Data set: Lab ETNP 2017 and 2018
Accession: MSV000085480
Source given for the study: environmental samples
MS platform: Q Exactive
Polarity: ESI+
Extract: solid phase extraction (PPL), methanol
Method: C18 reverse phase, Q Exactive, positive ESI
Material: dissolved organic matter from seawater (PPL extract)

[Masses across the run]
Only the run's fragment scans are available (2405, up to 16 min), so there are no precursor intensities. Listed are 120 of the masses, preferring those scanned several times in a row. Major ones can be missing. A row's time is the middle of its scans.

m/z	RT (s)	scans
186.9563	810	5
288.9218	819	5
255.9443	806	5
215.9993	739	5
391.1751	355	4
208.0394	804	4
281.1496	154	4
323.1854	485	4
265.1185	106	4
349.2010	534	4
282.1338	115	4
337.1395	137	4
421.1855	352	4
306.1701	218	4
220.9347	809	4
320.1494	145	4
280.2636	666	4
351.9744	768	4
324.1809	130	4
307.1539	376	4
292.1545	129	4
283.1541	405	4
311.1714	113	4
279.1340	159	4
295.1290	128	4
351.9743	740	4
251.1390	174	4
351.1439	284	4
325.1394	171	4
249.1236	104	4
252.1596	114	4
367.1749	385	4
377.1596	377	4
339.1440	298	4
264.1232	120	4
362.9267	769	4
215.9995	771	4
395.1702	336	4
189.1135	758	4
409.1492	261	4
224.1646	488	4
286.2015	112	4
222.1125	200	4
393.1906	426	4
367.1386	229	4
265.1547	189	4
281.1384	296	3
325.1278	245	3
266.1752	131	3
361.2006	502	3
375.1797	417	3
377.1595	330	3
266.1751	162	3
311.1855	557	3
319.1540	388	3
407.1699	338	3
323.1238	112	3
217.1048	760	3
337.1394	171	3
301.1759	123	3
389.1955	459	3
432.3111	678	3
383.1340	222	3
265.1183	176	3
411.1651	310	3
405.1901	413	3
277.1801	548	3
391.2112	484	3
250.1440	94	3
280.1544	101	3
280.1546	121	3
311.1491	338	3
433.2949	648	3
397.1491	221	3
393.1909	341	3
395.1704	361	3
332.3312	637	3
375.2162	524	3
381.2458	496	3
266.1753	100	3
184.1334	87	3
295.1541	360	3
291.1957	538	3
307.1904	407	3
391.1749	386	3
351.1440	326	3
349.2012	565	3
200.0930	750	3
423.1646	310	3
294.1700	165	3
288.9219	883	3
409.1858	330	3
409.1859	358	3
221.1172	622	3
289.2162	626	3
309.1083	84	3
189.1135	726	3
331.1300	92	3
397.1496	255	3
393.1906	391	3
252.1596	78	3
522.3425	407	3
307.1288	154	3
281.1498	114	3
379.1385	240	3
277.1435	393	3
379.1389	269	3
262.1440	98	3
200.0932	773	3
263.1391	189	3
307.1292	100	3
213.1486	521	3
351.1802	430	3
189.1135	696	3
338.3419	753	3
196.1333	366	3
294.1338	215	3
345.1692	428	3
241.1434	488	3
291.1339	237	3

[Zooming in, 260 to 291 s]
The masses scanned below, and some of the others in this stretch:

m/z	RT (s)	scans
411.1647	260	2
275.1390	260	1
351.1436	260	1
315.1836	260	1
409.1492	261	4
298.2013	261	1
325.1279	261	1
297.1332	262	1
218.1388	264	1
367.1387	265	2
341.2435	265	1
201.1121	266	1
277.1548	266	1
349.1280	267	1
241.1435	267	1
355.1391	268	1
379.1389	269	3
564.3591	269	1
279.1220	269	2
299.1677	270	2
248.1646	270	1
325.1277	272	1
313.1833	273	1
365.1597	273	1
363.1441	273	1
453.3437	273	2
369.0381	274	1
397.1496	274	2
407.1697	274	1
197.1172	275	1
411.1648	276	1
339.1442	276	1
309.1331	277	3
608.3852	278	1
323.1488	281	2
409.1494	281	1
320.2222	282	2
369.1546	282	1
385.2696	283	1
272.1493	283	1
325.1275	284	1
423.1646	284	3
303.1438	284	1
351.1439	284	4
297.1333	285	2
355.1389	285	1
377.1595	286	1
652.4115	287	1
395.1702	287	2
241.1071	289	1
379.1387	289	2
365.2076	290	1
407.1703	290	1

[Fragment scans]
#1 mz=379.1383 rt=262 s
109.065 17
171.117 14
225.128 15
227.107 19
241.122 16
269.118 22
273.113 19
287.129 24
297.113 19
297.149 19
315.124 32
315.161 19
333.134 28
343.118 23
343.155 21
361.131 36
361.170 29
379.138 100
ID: Ion formula C19H23O8+; adduct and structure open.
Annotated peaks:
109.065 C7H9O+
171.117 C13H15+
225.128 C16H17O+ loss of C3H6O7
227.107 C15H15O2+ loss of C4H8O6
241.122 C16H17O2+ loss of C3H6O6
269.118 C17H17O3+ loss of C2H6O5
273.113 C16H17O4+ loss of C3H6O4
287.129 C17H19O4+ loss of C2H4O4
297.113 C18H17O4+
333.134 C18H21O6+ loss of CH2O2
343.118 C19H19O6+ loss of 2 H2O
379.138 C19H23O8+ precursor

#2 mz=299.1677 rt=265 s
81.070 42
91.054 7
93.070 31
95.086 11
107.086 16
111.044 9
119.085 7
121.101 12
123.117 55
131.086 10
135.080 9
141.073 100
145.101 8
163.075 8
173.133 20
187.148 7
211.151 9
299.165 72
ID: Tentative formulas, best first: C16H27O3S+ 0.90. If C16H27O3S+: fragment formulas: 211.151 C13H23S+, 187.148 C14H19+, 173.133 C13H17+, 163.075 C10H11O2+, 141.073 C8H13S+, 135.080 C9H11O+, 131.086 C10H11+, 123.117 C9H15+, 119.085 C9H11+, 111.044 C6H7O2+, 107.086 C8H11+, 95.086 C7H11+, 93.070 C7H9+, 91.054 C7H7+, 81.070 C6H9+.

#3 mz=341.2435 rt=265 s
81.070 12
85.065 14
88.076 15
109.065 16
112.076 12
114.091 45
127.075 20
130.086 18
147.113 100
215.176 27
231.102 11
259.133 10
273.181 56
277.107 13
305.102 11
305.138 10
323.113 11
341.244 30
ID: Ion formula probably C18H33N2O4+.
Annotated peaks:
81.070 C6H9+
85.065 C5H9O+
88.076 C4H10NO+
109.065 C7H9O+
112.076 C6H10NO+
114.091 C6H12NO+
127.075 C7H11O2+
130.086 C6H12NO2+
147.113 C6H15N2O2+ loss of C12H18O2
215.176 C11H23N2O2+ loss of C7H10O2
273.181 C13H25N2O4+ loss of C5H8
341.244 C18H33N2O4+ precursor

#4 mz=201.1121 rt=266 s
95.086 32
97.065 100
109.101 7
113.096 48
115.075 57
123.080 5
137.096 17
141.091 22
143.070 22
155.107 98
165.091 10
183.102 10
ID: Ion formula C10H17O4+; adduct and structure open. Possibly formed in the source.
Annotated peaks:
95.086 C7H11+ loss of C3H6O4
97.065 C6H9O+ loss of C4H8O3
109.101 C8H13+ loss of C2H4O4
113.096 C7H13O+ loss of C3H4O3
115.075 C6H11O2+ loss of C4H6O2
123.080 C8H11O+ loss of C2H6O3
137.096 C9H13O+ loss of CH2O2 + H2O
141.091 C8H13O2+ loss of C2H4O2
143.070 C7H11O3+ loss of C3H6O
155.107 C9H15O2+ loss of CH2O2
165.091 C10H13O2+ loss of 2 H2O
183.102 C10H15O3+ loss of H2O

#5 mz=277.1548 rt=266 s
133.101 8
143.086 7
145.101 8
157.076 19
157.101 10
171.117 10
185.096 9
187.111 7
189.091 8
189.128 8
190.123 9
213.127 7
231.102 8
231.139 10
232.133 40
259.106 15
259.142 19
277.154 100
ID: Ion formula C15H21N2O3+; adduct and structure open. This scan alone may not settle the call.
Annotated peaks:
143.086 C11H11+ loss of C4H10N2O3
157.076 C10H9N2+ loss of C5H12O3
157.101 C12H13+ loss of C3H8N2O3
171.117 C13H15+ loss of C2H6N2O3
185.096 C13H13O+ loss of C2H8N2O2
187.111 C13H15O+ loss of C2H6N2O2
189.091 C12H13O2+ loss of C3H8N2O
189.128 C13H17O+ loss of C2H4N2O2
190.123 C12H16NO+ loss of C3H5NO2
231.102 C14H15O3+ loss of CH6N2
232.133 C14H18NO2+ loss of CH3NO
277.154 C15H21N2O3+ precursor

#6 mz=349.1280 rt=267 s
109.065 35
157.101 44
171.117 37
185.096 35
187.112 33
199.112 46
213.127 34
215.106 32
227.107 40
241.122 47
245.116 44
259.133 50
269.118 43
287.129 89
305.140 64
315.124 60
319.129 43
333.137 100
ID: Ion formula probably C18H21O7+.
Annotated peaks:
109.065 C7H9O+
157.101 C12H13+ loss of C6H8O7
171.117 C13H15+ loss of C5H6O7
185.096 C13H13O+ loss of C5H8O6
187.112 C13H15O+ loss of C5H6O6
199.112 C14H15O+ loss of C4H6O6
213.127 C15H17O+ loss of C3H4O6
215.106 C14H15O2+ loss of C4H6O5
227.107 C15H15O2+ loss of C3H6O5
241.122 C16H17O2+ loss of C2H4O5
245.116 C15H17O3+ loss of C3H4O4
259.133 C16H19O3+ loss of C2H2O4
269.118 C17H17O3+ loss of CH4O4
287.129 C17H19O4+ loss of CH2O3

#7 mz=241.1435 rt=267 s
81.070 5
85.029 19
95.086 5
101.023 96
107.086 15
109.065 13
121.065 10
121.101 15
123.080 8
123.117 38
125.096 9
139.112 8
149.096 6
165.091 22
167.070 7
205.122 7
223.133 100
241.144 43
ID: Likely formula C13H20O4 ([M+H]+, ion C13H21O4+).
Annotated peaks:
81.070 C6H9+ loss of C7H12O4
85.029 C4H5O2+ loss of C9H16O2
95.086 C7H11+ loss of C6H10O4
101.023 C4H5O3+ loss of C9H16O
107.086 C8H11+ loss of C5H10O4
109.065 C7H9O+ loss of C6H12O3
121.065 C8H9O+ loss of C5H12O3
123.080 C8H11O+ loss of C5H10O3
123.117 C9H15+ loss of C4H6O4
125.096 C8H13O+ loss of C5H8O3
139.112 C9H15O+ loss of C4H6O3
149.096 C10H13O+ loss of C3H8O3
165.091 C10H13O2+ loss of C3H8O2
167.070 C9H11O3+ loss of C4H10O
205.122 C13H17O2+ loss of 2 H2O
223.133 C13H19O3+ loss of H2O
241.144 C13H21O4+ precursor

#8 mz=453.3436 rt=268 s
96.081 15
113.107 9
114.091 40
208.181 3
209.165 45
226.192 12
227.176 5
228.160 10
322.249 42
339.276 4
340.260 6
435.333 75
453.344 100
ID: Ion formula C24H45N4O4+; adduct and structure open.
Annotated peaks:
96.081 C6H10N+
113.107 C6H13N2+
114.091 C6H12NO+
208.181 C12H22N3+
209.165 C12H21N2O+
226.192 C12H24N3O+
227.176 C12H23N2O2+
228.160 C12H22NO3+
322.249 C18H32N3O2+ loss of C6H13NO2
339.276 C18H35N4O2+ loss of C6H10O2
340.260 C18H34N3O3+ loss of C6H11NO
435.333 C24H43N4O3+ loss of H2O
453.344 C24H45N4O4+ precursor

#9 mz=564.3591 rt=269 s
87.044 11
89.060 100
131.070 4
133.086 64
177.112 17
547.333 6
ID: [M+NH4]+ of dodecaethylene glycol (C24H50O13); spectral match. OCCOCCOCCOCCOCCOCCOCCOCCOCCOCCOCCOCCO.
Annotated peaks:
87.044 C4H7O2+
89.060 C4H9O2+ from *CCOCCO
131.070 C6H11O3+
177.112 C8H17O4+ from *CCOCCOCCOCCO
547.333 C24H51O13+ loss of NH3

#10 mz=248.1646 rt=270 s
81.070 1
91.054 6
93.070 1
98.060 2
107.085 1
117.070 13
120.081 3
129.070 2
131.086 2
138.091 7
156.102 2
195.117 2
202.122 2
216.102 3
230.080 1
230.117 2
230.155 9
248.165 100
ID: Likely formula C15H21NO2 ([M+H]+, ion C15H22NO2+).
Annotated peaks:
81.070 C6H9+ loss of C9H13NO2
91.054 C7H7+ loss of C8H15NO2
93.070 C7H9+ loss of C8H13NO2
98.060 C5H8NO+ loss of C10H14O
107.085 C8H11+ loss of C7H11NO2
117.070 C9H9+ loss of C6H13NO2
120.081 C8H10N+ loss of C7H12O2
129.070 C10H9+ loss of C5H13NO2
131.086 C10H11+ loss of C5H11NO2
138.091 C8H12NO+ loss of C7H10O
156.102 C8H14NO2+ loss of C7H8
195.117 C15H15+ loss of 2 H2O + NH3
202.122 C13H16NO+ loss of C2H6O
230.155 C15H20NO+ loss of H2O
248.165 C15H22NO2+ precursor

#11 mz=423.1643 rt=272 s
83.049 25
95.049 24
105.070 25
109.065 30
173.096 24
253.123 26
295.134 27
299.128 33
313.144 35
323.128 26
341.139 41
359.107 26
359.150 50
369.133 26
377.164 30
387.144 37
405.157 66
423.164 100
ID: Ion formula probably C21H27O9+.
Annotated peaks:
83.049 C5H7O+
95.049 C6H7O+
105.070 C8H9+
109.065 C7H9O+
173.096 C12H13O+
253.123 C17H17O2+ loss of C4H10O7
295.134 C19H19O3+
299.128 C18H19O4+ loss of C3H8O5
313.144 C19H21O4+ loss of C2H6O5
323.128 C20H19O4+
341.139 C20H21O5+
359.150 C20H23O6+ loss of CH2O2 + H2O
369.133 C21H21O6+ loss of 3 H2O
387.144 C21H23O7+ loss of 2 H2O
423.164 C21H27O9+ precursor

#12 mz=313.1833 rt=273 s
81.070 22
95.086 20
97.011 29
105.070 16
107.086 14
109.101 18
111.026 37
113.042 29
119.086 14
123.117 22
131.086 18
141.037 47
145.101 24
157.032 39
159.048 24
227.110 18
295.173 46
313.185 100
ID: Ion formula probably C17H29O3S+.
Annotated peaks:
81.070 C6H9+
95.086 C7H11+
97.011 C5H5S+
105.070 C8H9+
107.086 C8H11+
109.101 C8H13+
111.026 C6H7S+
113.042 C6H9S+
119.086 C9H11+ loss of C8H18O3S
123.117 C9H15+ loss of C8H14O3S
131.086 C10H11+
141.037 C7H9OS+ loss of C10H20O2
157.032 C7H9O2S+ loss of C10H20O
159.048 C7H11O2S+ loss of C10H18O
227.110 C12H19O2S+ loss of C5H10O
295.173 C17H27O2S+ loss of H2O
313.185 C17H29O3S+ precursor

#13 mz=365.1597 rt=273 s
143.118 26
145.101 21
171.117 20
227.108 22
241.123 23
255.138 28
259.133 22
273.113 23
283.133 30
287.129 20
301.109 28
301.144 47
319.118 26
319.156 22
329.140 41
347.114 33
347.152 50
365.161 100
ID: Likely formula C19H24O7 ([M+H]+, ion C19H25O7+).
Annotated peaks:
171.117 C13H15+ loss of C6H10O7
227.108 C15H15O2+ loss of C4H10O5
241.123 C16H17O2+ loss of C3H8O5
255.138 C17H19O2+ loss of C2H6O5
259.133 C16H19O3+ loss of C3H6O4
283.133 C18H19O3+
287.129 C17H19O4+ loss of C2H6O3
301.144 C18H21O4+ loss of CH2O2 + H2O
319.118 C17H19O6+ loss of C2H6O
329.140 C19H21O5+ loss of 2 H2O
365.161 C19H25O7+ precursor

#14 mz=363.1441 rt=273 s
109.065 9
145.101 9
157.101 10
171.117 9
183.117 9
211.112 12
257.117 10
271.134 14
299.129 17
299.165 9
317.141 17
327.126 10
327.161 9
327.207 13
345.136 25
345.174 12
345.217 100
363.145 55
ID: Likely formula C19H22O7 ([M+H]+, ion C19H23O7+).

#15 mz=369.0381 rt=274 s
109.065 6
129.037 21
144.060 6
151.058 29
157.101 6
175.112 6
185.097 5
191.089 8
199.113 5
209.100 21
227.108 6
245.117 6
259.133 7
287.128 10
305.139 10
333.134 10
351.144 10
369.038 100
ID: By mass alone: 157.101 C12H13+, 109.065 C7H9O+. Tentative formulas, best first: C16H18O4PS2+ 0.13; C17H18ClO3S2+ 0.13.

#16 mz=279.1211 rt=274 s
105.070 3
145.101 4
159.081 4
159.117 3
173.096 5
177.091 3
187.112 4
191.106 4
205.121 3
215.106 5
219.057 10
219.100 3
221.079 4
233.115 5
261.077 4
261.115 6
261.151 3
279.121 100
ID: Ion formula probably C13H20NaO5+. Another ion of the same compound would help confirm this.
Annotated peaks:
105.070 C8H9+ loss of C5H11NaO5
159.081 C11H11O+
159.117 C12H15+
173.096 C12H13O+
177.091 C11H13O2+
187.112 C13H15O+
191.106 C12H15O2+
205.121 C11H18NaO2+ loss of C2H2O3
219.100 C11H16NaO3+ loss of C2H4O2
221.079 C10H14NaO4+ loss of C3H6O
233.115 C12H18NaO3+ loss of CH2O2
279.121 C13H20NaO5+ precursor

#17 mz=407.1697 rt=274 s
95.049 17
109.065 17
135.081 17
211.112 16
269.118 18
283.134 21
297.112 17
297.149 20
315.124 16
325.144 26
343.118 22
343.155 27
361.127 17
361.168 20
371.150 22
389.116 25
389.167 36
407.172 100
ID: Likely formula C21H26O8 ([M+H]+, ion C21H27O8+).
Annotated peaks:
95.049 C6H7O+
109.065 C7H9O+
135.081 C9H11O+
211.112 C15H15O+ loss of C6H12O7
269.118 C17H17O3+ loss of C4H10O5
283.134 C18H19O3+ loss of C3H8O5
297.112 C18H17O4+
297.149 C19H21O3+ loss of C2H6O5
315.124 C18H19O5+ loss of C3H8O3
325.144 C20H21O4+
343.118 C19H19O6+
343.155 C20H23O5+ loss of CH2O2 + H2O
371.150 C21H23O6+ loss of 2 H2O
407.172 C21H27O8+ precursor

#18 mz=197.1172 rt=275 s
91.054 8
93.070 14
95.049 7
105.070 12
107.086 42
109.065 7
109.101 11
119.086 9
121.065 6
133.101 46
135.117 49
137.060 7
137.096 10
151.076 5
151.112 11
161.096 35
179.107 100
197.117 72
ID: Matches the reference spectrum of Loliolide. Formula C11H16O3, ion [M+H]+, structure CC1(C)CC(O)CC2(C)OC(=O)C=C12.
Annotated peaks:
91.054 C7H7+ loss of C4H10O3
93.070 C7H9+ loss of C4H8O3
95.049 C6H7O+ loss of C5H10O2
105.070 C8H9+ loss of C3H8O3
107.086 C8H11+ loss of C3H6O3
109.065 C7H9O+ loss of C4H8O2
109.101 C8H13+ loss of C3H4O3
119.086 C9H11+ loss of C2H6O3
121.065 C8H9O+ loss of C3H8O2
135.117 C10H15+ loss of CH2O3
137.060 C8H9O2+ loss of C3H8O
137.096 C9H13O+ loss of C2H4O2
151.076 C9H11O2+ loss of C2H6O
151.112 C10H15O+ loss of CH2O2
161.096 C11H13O+ loss of 2 H2O
179.107 C11H15O2+ loss of H2O
197.117 C11H17O3+ precursor

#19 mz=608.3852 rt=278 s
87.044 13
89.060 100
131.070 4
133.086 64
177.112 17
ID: [M+NH4]+ of C26H54O14. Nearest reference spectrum HO-PEG13-OH, OCCOCCOCCOCCOCCOCCOCCOCCOCCOCCOCCOCCOCCO; the fit is partial, so an isomer is as likely.
Annotated peaks:
87.044 C4H7O2+
89.060 C4H9O2+
177.112 C8H17O4+

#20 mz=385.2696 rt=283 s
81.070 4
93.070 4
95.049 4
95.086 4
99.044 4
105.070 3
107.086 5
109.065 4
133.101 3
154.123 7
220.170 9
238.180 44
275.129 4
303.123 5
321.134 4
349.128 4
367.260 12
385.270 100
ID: Level 4: C20H36N2O5 | [M+H]+.
Annotated peaks:
81.070 C6H9+
93.070 C7H9+
95.049 C6H7O+
95.086 C7H11+
99.044 C5H7O2+
105.070 C8H9+
107.086 C8H11+
109.065 C7H9O+
154.123 C9H16NO+
220.170 C14H22NO+ loss of C6H15NO4
238.180 C14H24NO2+ loss of C6H13NO3
367.260 C20H35N2O4+ loss of H2O
385.270 C20H37N2O5+ precursor

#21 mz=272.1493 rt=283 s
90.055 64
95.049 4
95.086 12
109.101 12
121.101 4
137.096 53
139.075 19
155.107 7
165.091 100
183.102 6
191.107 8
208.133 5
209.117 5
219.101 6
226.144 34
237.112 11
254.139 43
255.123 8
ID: Ion formula C13H22NO5+; adduct and structure open.
Annotated peaks:
90.055 C3H8NO2+ loss of C10H14O3
95.049 C6H7O+ loss of C7H15NO4
95.086 C7H11+ loss of C6H11NO5
109.101 C8H13+ loss of C5H9NO5
137.096 C9H13O+ loss of C4H9NO4
139.075 C8H11O2+ loss of C5H11NO3
155.107 C9H15O2+ loss of C4H7NO3
165.091 C10H13O2+ loss of C3H9NO3
183.102 C10H15O3+ loss of C3H7NO2
191.107 C12H15O2+
208.133 C12H18NO2+ loss of CH2O2 + H2O
209.117 C12H17O3+ loss of CH5NO2
219.101 C13H15O3+ loss of 2 H2O + NH3
226.144 C12H20NO3+ loss of CH2O2
237.112 C13H17O4+ loss of H2O + NH3
254.139 C13H20NO4+ loss of H2O
255.123 C13H19O5+ loss of NH3

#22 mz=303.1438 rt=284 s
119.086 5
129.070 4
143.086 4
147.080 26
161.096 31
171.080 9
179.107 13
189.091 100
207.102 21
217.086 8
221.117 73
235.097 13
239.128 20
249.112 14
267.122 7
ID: Likely formula C14H22O7 ([M+H]+, ion C14H23O7+).
Annotated peaks:
119.086 C9H11+ loss of C5H12O7
129.070 C10H9+
143.086 C11H11+
147.080 C10H11O+
161.096 C11H13O+
171.080 C12H11O+
179.107 C11H15O2+ loss of C3H8O5
189.091 C12H13O2+
207.102 C12H15O3+
217.086 C13H13O3+
221.117 C13H17O3+
235.097 C13H15O4+
239.128 C13H19O4+ loss of CH2O2 + H2O
249.112 C14H17O4+ loss of 3 H2O
267.122 C14H19O5+ loss of 2 H2O

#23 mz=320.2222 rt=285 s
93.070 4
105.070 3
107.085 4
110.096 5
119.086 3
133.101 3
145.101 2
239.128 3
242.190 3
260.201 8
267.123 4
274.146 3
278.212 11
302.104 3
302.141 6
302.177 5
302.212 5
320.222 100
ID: Ion formula C19H30NO3+; adduct and structure open.
Annotated peaks:
93.070 C7H9+
105.070 C8H9+
107.085 C8H11+
110.096 C7H12N+
119.086 C9H11+
242.190 C17H24N+ loss of C2H6O3
260.201 C17H26NO+ loss of C2H4O2
278.212 C17H28NO2+ loss of C2H2O
302.212 C19H28NO2+ loss of H2O
320.222 C19H30NO3+ precursor

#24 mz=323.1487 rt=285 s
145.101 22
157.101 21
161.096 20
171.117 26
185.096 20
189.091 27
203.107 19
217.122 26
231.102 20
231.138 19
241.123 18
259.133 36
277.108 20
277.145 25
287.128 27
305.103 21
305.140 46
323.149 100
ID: Likely formula C17H22O6 ([M+H]+, ion C17H23O6+).
Annotated peaks:
157.101 C12H13+ loss of C5H10O6
161.096 C11H13O+ loss of C6H10O5
171.117 C13H15+ loss of C4H8O6
185.096 C13H13O+ loss of C4H10O5
189.091 C12H13O2+ loss of C5H10O4
203.107 C13H15O2+ loss of C4H8O4
217.122 C14H17O2+ loss of C3H6O4
231.102 C14H15O3+ loss of C3H8O3
231.138 C15H19O2+ loss of C2H4O4
241.123 C16H17O2+
259.133 C16H19O3+ loss of CH2O2 + H2O
277.108 C15H17O5+ loss of C2H6O
287.128 C17H19O4+ loss of 2 H2O
323.149 C17H23O6+ precursor

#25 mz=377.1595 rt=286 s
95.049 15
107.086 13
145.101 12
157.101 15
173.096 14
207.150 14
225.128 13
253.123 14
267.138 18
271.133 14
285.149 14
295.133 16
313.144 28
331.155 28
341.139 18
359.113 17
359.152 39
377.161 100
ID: Likely formula C20H24O7 ([M+H]+, ion C20H25O7+).
Annotated peaks:
95.049 C6H7O+
107.086 C8H11+
157.101 C12H13+
173.096 C12H13O+
225.128 C16H17O+ loss of C4H8O6
253.123 C17H17O2+ loss of C3H8O5
267.138 C18H19O2+ loss of C2H6O5
271.133 C17H19O3+ loss of C3H6O4
285.149 C18H21O3+ loss of C2H4O4
295.133 C19H19O3+
313.144 C19H21O4+ loss of CH2O2 + H2O
341.139 C20H21O5+ loss of 2 H2O
377.161 C20H25O7+ precursor

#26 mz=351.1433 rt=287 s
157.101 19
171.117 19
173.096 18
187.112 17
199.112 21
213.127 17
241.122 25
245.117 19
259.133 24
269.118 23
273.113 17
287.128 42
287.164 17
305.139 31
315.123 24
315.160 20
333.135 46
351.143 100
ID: Ion formula probably C18H23O7+.
Annotated peaks:
157.101 C12H13+ loss of C6H10O7
171.117 C13H15+ loss of C5H8O7
173.096 C12H13O+ loss of C6H10O6
187.112 C13H15O+ loss of C5H8O6
199.112 C14H15O+ loss of C4H8O6
213.127 C15H17O+ loss of C3H6O6
241.122 C16H17O2+ loss of C2H6O5
245.117 C15H17O3+ loss of C3H6O4
259.133 C16H19O3+ loss of C2H4O4
269.118 C17H17O3+
273.113 C16H17O4+ loss of C2H6O3
287.128 C17H19O4+ loss of CH2O2 + H2O
305.139 C17H21O5+ loss of CH2O2
315.123 C18H19O5+ loss of 2 H2O
351.143 C18H23O7+ precursor

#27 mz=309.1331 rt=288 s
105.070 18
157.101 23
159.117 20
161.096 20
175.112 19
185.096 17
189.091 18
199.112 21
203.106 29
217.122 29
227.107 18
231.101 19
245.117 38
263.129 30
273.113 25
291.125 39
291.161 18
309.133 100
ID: Likely formula C16H20O6 ([M+H]+, ion C16H21O6+).
Annotated peaks:
105.070 C8H9+
157.101 C12H13+ loss of C4H8O6
159.117 C12H15+ loss of C4H6O6
161.096 C11H13O+ loss of C5H8O5
175.112 C12H15O+ loss of C4H6O5
185.096 C13H13O+ loss of C3H8O5
189.091 C12H13O2+ loss of C4H8O4
199.112 C14H15O+ loss of C2H6O5
203.106 C13H15O2+ loss of C3H6O4
217.122 C14H17O2+ loss of C2H4O4
227.107 C15H15O2+
231.101 C14H15O3+ loss of C2H6O3
245.117 C15H17O3+ loss of CH2O2 + H2O
263.129 C15H19O4+ loss of CH2O2
273.113 C16H17O4+ loss of 2 H2O
309.133 C16H21O6+ precursor

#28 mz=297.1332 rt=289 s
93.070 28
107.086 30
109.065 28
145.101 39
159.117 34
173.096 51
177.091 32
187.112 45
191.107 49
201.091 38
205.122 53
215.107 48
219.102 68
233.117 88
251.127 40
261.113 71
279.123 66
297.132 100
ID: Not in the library, but it fragments like Artemisitene (C=C1C(=O)OC2OC3(C)CCC4C(C)CCC1C24OO3) offset by +15.9949 = +O. Ion C15H21O6+, neutral C15H20O6. Treat the relationship as a lead only.
Annotated peaks:
93.070 C7H9+
109.065 C7H9O+ loss of C8H12O5
173.096 C12H13O+ loss of C3H8O5
177.091 C11H13O2+ loss of C4H8O4
187.112 C13H15O+ loss of C2H6O5
191.107 C12H15O2+ loss of C3H6O4
201.091 C13H13O2+
205.122 C13H17O2+ loss of C2H4O4
215.107 C14H15O2+
219.102 C13H15O3+ loss of C2H6O3
233.117 C14H17O3+ loss of CH2O2 + H2O
261.113 C15H17O4+ loss of 2 H2O
279.123 C15H19O5+ loss of H2O
297.132 C15H21O6+ precursor

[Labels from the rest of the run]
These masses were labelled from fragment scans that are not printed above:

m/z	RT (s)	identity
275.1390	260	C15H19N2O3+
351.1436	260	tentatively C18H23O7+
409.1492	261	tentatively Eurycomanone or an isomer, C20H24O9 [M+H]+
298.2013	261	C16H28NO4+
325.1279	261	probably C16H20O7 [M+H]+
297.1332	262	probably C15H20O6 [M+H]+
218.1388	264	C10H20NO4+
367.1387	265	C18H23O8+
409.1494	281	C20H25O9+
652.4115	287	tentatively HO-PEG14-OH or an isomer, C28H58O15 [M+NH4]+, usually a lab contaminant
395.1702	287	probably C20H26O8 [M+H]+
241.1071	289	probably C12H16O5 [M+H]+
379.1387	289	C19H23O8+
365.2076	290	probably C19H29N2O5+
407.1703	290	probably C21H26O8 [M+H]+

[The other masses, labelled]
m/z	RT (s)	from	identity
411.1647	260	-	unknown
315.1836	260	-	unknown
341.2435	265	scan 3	tentatively C18H33N2O4+
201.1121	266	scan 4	C10H17O4+
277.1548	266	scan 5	probably C15H21N2O3+
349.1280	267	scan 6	tentatively C18H21O7+
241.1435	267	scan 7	probably C13H20O4 [M+H]+
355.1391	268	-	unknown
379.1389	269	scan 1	C19H23O8+
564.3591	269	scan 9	putatively dodecaethylene glycol, C24H50O13 [M+NH4]+, usually a lab contaminant
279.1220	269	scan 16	tentatively C13H20NaO5+
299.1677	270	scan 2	unknown
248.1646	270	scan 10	probably C15H21NO2 [M+H]+
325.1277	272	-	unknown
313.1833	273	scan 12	tentatively C17H29O3S+
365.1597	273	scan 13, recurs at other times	probably C19H24O7 [M+H]+ (perhaps background, or a peak's tail)
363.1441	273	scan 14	probably C19H22O7 [M+H]+
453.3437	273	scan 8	C24H45N4O4+
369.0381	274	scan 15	unknown
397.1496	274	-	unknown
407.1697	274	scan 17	probably C21H26O8 [M+H]+
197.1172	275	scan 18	putatively Loliolide, C11H16O3 [M+H]+
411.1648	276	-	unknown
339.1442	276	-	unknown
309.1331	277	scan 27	probably C16H20O6 [M+H]+
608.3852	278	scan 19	tentatively HO-PEG13-OH or an isomer, C26H54O14 [M+NH4]+, usually a lab contaminant
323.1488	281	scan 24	probably C17H22O6 [M+H]+
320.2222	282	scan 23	C19H30NO3+
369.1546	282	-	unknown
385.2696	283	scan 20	probably C20H36N2O5 [M+H]+
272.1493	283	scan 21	C13H22NO5+
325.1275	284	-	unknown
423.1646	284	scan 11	tentatively C21H27O9+
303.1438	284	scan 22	probably C14H22O7 [M+H]+
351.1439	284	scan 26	tentatively C18H23O7+
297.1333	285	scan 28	C15H21O6+
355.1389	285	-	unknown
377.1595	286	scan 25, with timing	probably [M+H-H2O]+ of the molecule that gives 395.1702 (C20H26O8)

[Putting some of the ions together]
- At 287 s, 2 masses probably come from one molecule, C20H26O8: 395.1702 [M+H]+ and 377.1595 [M+H-H2O]+.